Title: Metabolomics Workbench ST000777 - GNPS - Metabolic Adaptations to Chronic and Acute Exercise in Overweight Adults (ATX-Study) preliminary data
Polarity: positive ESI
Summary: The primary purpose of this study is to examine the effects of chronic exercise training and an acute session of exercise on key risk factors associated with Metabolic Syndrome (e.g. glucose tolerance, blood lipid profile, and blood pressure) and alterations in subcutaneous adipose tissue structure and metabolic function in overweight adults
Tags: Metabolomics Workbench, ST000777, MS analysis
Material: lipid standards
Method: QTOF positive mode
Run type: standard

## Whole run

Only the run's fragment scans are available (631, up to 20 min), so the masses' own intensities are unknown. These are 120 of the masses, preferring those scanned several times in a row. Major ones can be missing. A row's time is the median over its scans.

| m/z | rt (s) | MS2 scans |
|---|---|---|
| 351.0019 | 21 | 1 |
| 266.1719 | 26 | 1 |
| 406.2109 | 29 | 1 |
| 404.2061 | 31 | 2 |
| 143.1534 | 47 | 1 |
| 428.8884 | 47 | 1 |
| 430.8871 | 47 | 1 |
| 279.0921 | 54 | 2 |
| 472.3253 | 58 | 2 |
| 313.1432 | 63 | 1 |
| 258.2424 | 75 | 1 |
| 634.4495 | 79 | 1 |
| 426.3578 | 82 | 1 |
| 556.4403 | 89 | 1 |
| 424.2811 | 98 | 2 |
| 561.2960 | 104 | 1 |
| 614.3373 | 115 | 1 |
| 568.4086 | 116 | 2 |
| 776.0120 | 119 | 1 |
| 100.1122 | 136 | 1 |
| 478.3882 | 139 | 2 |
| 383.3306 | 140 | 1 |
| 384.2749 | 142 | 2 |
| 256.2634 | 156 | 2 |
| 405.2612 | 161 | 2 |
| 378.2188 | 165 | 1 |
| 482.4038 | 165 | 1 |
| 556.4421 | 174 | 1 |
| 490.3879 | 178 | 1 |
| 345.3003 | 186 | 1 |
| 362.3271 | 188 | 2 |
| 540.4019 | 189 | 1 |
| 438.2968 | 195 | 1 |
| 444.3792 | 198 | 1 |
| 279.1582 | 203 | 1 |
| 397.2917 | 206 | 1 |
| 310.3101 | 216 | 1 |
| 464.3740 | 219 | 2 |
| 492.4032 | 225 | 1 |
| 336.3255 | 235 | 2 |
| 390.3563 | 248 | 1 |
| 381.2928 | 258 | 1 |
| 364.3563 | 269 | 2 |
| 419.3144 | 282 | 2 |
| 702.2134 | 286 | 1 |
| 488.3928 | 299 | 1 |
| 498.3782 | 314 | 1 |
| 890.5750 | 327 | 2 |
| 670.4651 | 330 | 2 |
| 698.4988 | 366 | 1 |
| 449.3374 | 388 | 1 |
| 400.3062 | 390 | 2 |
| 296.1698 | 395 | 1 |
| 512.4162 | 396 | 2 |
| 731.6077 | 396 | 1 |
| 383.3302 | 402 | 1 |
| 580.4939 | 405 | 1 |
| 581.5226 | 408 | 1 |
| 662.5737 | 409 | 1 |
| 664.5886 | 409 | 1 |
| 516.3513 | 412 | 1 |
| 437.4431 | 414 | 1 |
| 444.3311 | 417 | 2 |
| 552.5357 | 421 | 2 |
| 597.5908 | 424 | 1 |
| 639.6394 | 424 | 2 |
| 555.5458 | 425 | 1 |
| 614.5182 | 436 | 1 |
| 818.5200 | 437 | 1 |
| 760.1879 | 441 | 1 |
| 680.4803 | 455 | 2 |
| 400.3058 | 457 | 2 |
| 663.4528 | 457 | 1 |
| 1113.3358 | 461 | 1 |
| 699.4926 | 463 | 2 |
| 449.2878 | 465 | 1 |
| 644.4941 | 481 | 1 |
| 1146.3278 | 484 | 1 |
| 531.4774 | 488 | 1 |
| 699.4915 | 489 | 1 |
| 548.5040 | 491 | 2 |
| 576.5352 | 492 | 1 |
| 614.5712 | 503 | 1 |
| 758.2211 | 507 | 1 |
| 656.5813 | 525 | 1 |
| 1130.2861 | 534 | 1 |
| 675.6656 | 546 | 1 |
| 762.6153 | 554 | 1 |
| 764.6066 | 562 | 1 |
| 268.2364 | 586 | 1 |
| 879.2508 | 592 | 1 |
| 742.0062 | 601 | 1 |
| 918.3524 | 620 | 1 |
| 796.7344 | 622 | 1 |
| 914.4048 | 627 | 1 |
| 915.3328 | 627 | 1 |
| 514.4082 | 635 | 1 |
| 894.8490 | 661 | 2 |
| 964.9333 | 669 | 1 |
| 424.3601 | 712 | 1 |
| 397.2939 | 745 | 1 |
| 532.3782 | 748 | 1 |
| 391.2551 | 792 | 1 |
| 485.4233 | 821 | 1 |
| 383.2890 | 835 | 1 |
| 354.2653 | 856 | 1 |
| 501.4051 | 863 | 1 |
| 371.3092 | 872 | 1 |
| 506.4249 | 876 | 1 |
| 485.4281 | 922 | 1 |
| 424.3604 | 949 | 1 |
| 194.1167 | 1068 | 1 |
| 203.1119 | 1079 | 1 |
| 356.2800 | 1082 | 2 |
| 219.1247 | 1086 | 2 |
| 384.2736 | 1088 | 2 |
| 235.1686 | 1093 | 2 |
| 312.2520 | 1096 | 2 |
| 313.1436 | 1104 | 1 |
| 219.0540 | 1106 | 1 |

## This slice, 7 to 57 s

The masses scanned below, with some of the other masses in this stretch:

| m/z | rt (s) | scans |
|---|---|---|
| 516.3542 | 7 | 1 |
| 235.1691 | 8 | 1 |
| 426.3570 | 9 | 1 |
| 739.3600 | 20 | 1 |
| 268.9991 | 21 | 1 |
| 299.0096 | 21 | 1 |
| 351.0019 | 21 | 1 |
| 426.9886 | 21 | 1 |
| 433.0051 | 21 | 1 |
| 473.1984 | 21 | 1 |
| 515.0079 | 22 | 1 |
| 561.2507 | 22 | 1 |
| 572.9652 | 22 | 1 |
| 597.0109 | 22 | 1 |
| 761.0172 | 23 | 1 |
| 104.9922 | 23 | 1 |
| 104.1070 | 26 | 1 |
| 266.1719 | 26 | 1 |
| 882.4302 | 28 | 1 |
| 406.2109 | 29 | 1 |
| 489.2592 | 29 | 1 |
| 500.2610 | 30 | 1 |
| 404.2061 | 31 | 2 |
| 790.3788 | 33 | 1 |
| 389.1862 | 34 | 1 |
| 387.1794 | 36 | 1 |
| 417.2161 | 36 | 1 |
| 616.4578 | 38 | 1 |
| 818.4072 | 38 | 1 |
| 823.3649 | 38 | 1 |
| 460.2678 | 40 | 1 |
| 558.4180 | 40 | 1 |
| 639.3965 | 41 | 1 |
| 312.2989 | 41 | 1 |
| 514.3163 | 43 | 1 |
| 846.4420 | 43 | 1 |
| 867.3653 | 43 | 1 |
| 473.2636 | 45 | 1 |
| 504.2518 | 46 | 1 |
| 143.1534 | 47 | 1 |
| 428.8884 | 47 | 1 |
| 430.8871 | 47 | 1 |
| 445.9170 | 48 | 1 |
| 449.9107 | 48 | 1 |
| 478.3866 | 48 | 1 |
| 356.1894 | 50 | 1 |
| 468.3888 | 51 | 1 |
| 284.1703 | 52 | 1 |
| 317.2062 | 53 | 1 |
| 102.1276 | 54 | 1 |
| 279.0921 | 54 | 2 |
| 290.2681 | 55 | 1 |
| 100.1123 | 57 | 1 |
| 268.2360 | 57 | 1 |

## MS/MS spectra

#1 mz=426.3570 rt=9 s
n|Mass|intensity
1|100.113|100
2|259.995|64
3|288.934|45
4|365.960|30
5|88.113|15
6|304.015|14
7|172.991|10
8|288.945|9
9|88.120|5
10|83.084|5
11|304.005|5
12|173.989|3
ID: Ion formula probably C25H48NO4+.

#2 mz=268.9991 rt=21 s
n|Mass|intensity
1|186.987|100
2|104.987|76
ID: Reads as inorganic or metal-containing ion.

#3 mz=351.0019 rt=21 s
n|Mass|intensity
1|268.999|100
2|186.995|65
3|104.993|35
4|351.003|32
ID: Probably not a sample metabolite as such: salt cluster ion, C8H12O8Na5+.

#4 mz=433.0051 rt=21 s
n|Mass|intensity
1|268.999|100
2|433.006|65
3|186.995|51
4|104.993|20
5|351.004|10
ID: Probably not a sample metabolite as such: salt cluster ion, C10H15O10Na6+.

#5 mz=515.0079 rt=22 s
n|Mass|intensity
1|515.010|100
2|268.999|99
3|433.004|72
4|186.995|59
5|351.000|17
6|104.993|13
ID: Probably not a sample metabolite as such: salt cluster ion, C12H18O12Na7+.

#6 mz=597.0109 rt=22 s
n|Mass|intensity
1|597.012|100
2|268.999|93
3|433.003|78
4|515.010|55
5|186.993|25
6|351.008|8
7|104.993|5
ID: Probably not a sample metabolite as such: salt cluster ion, C14H21O14Na8+.

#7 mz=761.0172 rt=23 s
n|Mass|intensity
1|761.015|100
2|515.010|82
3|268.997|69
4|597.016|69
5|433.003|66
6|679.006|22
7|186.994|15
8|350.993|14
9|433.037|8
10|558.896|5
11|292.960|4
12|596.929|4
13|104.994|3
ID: Probably not a sample metabolite as such: salt cluster ion, C18H27O18Na10+.

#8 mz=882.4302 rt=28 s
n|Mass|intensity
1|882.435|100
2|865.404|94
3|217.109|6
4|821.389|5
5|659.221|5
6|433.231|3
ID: [2M+NH4]+ of C20H32O10; best candidate, uncertain: 1,4,7,14,17,20-hexaoxacyclohexacosane-8,13,21,26-tetrone, O=C1CCCCC(=O)OCCOCCOC(=O)CCCCC(=O)OCCOCCO1. This ion alone may not settle the call.
Assigned peaks: 217.109 C10H17O5+; 865.404 C40H65O20+ (NH3 lost); 882.435 C40H68NO20+ (precursor)

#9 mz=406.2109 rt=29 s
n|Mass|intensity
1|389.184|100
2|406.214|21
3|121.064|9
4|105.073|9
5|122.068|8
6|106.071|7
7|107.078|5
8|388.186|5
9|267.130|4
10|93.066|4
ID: Neutral losses: NH3 to 389.184.

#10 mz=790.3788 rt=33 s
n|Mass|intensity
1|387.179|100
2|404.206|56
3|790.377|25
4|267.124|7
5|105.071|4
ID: Ion formula probably C44H56NO12+. This ion alone may not settle the call.
Assigned peaks: 105.071 C8H9+; 267.124 C14H19O5+; 387.179 C22H27O6+; 404.206 C22H30NO6+; 790.377 C44H56NO12+ (precursor)

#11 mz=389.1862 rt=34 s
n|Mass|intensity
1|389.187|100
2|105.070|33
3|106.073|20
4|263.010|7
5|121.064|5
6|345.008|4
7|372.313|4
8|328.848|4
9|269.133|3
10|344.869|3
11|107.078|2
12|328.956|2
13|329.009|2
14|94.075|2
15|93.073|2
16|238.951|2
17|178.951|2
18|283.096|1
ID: Ion formula probably C22H27O6+. The selected precursor is its M+2 isotope peak.

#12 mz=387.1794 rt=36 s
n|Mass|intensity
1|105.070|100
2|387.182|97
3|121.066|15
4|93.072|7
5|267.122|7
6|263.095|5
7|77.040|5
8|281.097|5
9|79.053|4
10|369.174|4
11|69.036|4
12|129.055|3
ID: C22H27O6+; most likely C22H26O6 as [M+H]+. No structure assigned.
Candidates for C22H26O6 [M+H]+, with the chance of each: Cc1ccc(C2OC3COC(c4ccc(C)cc4)OC3C(C(O)CO)O2)cc1 (0.51); Cc1ccc(C2OCC(C3OC(c4ccc(C)cc4)OC3C(O)CO)O2)cc1 (0.05); Cc1ccc(C2OCC(C(O)C(O)C3COC(c4ccc(C)cc4)O3)O2)cc1 (0.04); not listed (0.40)
Assigned peaks: 79.053 C6H7+; 105.070 C8H9+; 121.066 C8H9O+; 267.122 C14H19O5+; 387.182 C22H27O6+ (precursor)

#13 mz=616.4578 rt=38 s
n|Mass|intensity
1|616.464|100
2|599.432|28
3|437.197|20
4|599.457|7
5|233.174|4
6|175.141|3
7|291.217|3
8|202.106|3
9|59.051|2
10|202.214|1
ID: Ion formula probably C30H66NO11+. A better scan would help confirm this.

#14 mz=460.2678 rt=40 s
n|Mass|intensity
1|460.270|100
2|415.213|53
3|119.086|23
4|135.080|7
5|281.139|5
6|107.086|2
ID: Ion formula probably C26H38NO6+.
Assigned peaks: 119.086 C9H11+; 135.080 C9H11O+; 281.139 C15H21O5+; 415.213 C24H31O6+ (C2H7N lost); 460.270 C26H38NO6+ (precursor)

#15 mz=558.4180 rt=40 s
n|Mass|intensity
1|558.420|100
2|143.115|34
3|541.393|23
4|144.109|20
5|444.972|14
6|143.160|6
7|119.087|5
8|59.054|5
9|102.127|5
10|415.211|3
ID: Ion formula probably C27H60NO10+. A better scan would help confirm this.

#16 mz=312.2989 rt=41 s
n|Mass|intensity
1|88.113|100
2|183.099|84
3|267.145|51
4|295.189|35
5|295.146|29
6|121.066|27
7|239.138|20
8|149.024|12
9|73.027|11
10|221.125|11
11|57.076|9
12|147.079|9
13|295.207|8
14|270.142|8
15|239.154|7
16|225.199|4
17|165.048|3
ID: Fragments with one fitting formula: 88.113 C5H14N+.

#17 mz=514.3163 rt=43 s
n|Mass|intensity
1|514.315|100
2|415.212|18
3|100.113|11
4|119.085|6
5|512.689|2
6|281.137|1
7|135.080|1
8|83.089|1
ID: Ranked ion formulas (unconfirmed): C30H44NO6+, score 0.36. Fragments with one fitting formula: 119.085 C9H11+, 100.113 C6H14N+.

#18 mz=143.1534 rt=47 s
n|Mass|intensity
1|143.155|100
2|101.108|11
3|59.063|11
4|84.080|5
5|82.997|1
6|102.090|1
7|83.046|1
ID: C8H19N2+; most likely C8H18N2 as [M+H]+. No structure assigned.
Candidates for C8H18N2 [M+H]+, with the chance of each: N,N'-di(propan-2-yl)ethene-1,2-diamine, CC(C)NC=CNC(C)C (0.06); N,N'-di(propan-2-yl)ethanimidamide, CC(=NC(C)C)NC(C)C (0.06); not listed (0.88)
Assigned peaks: 84.080 C5H10N+ (C3H9N lost); 101.108 C5H13N2+ (C3H6 lost); 143.155 C8H19N2+ (precursor)

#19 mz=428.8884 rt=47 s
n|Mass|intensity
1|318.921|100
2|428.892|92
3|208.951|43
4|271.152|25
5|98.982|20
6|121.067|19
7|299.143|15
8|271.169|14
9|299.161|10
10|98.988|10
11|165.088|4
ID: Ion formula probably C9H16Cl6O4P+. This ion alone may not settle the call.

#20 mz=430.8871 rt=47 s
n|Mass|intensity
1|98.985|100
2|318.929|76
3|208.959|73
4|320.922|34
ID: Reads as inorganic or metal-containing ion. A better scan would help confirm this.

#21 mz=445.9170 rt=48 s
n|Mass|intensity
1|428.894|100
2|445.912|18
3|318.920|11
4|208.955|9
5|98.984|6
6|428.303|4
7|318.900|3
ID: [M+NH4]+ of C9H15Cl6O4P, probably Tris(1,3-dichloro-2-propyl) phosphate, O=P(OC(CCl)CCl)(OC(CCl)CCl)OC(CCl)CCl. Class: Organic phosphoric acids and derivatives.
Candidates for C9H15Cl6O4P [M+NH4]+, with the chance of each: Tris(1,3-dichloro-2-propyl) phosphate, O=P(OC(CCl)CCl)(OC(CCl)CCl)OC(CCl)CCl (0.73); tris(2,3-dichloropropyl) phosphate, O=P(OCC(Cl)CCl)(OCC(Cl)CCl)OCC(Cl)CCl (0.07); not listed (0.20)
Assigned peaks: 428.894 C9H16Cl6O4P+ (NH3 lost)

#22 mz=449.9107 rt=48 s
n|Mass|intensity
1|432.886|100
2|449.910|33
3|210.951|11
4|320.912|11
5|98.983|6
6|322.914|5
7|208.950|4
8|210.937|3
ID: Reads as inorganic or metal-containing ion.

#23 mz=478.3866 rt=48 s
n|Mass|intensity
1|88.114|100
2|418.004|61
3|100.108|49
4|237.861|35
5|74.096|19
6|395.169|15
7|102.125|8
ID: Ion formula probably C29H52NO4+.

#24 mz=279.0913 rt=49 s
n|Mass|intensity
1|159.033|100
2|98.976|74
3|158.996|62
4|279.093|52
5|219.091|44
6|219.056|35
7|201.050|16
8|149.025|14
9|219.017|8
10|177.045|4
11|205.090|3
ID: Reads as metal adduct ion.

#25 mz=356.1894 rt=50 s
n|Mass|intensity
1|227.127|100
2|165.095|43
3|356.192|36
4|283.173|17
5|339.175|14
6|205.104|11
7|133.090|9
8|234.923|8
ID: Ranked ion formulas (unconfirmed): C18H30NO4S+, score 0.19.

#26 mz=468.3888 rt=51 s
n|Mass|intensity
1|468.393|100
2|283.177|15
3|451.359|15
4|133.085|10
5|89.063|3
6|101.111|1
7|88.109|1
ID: Ion formula probably C24H54NO7+. This spectrum alone may not be enough to confirm it.

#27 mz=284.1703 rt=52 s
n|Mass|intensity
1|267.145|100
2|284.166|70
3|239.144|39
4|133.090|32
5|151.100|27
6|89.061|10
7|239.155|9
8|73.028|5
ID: Neutral losses: NH3 to 267.145. Fragments with one fitting formula: 89.061 C4H9O2+.

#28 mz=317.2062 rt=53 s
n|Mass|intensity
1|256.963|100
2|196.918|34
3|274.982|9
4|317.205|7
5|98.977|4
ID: Ion formula probably C18H30NaO3+. This ion alone may not settle the call. Much of the strong signal is not assigned to this ion.

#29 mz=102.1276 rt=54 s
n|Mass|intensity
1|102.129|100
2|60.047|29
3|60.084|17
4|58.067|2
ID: Ion formula probably C6H16N+.

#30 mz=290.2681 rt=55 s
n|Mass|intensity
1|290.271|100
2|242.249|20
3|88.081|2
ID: The ion is C16H36NO3+. Class: Organonitrogen compounds.
Candidates for C16H36NO3 [M]+, with the chance of each: dodecyl-hydroxy-bis(2-hydroxyethyl)azanium, CCCCCCCCCCCC[N+](O)(CCO)CCO (0.12); CCCCCCCCCCCC[N+](CO)(CO)CCO (in silico) (0.03); not listed (0.85)
Assigned peaks: 242.249 C15H32NO+ (CH4O2 lost); 290.271 C16H36NO3+ (precursor)

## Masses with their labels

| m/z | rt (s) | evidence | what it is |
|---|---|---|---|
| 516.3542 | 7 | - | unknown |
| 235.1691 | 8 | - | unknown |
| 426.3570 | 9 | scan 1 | tentatively C25H48NO4+ |
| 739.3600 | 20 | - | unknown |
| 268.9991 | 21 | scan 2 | probably an inorganic or metal-containing ion |
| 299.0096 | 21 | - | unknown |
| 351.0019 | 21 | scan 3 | probably a salt cluster ion |
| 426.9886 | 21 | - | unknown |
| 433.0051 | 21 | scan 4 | probably a salt cluster ion |
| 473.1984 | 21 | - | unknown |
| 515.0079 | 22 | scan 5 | probably a salt cluster ion |
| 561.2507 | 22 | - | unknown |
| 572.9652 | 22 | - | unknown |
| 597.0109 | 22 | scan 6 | probably a salt cluster ion |
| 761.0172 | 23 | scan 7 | probably a salt cluster ion |
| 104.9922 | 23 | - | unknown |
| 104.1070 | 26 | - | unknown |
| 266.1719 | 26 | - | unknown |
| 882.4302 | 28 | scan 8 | tentatively 1,4,7,14,17,20-hexaoxacyclohexacosane-8,13,21,26-tetrone, C20H32O10 [2M+NH4]+, usually a lab contaminant |
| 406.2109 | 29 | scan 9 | unknown |
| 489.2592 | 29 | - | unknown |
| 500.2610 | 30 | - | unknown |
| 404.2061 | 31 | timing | probably [M+NH4]+ of the molecule that gives 387.1794 (C22H26O6) |
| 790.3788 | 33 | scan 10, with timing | probably [2M+NH4]+ of the molecule that gives 387.1794 (C22H26O6) |
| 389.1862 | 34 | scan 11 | perhaps an isotope peak of C22H27O6+ |
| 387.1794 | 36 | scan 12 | probably C22H26O6 [M+H]+ |
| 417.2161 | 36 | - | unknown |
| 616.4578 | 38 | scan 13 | tentatively C30H66NO11+ |
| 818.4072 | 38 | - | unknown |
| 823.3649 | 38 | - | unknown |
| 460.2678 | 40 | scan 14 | tentatively C26H38NO6+ |
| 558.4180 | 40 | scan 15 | tentatively C27H60NO10+ |
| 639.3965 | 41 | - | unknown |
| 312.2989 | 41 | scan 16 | unknown |
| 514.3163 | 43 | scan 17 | unknown |
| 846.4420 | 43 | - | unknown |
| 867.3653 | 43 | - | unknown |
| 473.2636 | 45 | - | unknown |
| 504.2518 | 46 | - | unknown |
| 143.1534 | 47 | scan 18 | probably C8H18N2 [M+H]+ |
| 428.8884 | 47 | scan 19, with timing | probably [M+H]+ of the molecule that gives 445.9170 (likely Tris(1,3-dichloro-2-propyl) phosphate), usually a lab contaminant |
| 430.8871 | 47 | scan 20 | probably an inorganic or metal-containing ion |
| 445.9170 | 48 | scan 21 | likely Tris(1,3-dichloro-2-propyl) phosphate, C9H15Cl6O4P [M+NH4]+, usually a lab contaminant |
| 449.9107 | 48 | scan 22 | probably an inorganic or metal-containing ion |
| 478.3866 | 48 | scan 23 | tentatively C29H52NO4+ |
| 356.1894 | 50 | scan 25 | unknown |
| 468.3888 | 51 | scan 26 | tentatively C24H54NO7+ |
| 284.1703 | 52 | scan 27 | unknown |
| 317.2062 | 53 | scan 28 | tentatively C18H30NaO3+ (the spectrum may be mixed) |
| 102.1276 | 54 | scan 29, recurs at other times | tentatively C6H16N+ (perhaps background, or a peak's tail) |
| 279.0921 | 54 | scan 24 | probably a metal adduct ion |
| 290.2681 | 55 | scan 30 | C16H36NO3+ |
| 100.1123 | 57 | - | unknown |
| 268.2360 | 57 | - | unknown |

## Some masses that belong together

- At 36 s, 3 masses probably come from one molecule, C22H26O6: 387.1794 [M+H]+, 404.2061 [M+NH4]+ and 790.3788 [2M+NH4]+.
- At 48 s, 2 masses probably come from one molecule, likely Tris(1,3-dichloro-2-propyl) phosphate (C9H15Cl6O4P), usually a lab contaminant: 445.9170 [M+NH4]+ and 428.8884 [M+H]+.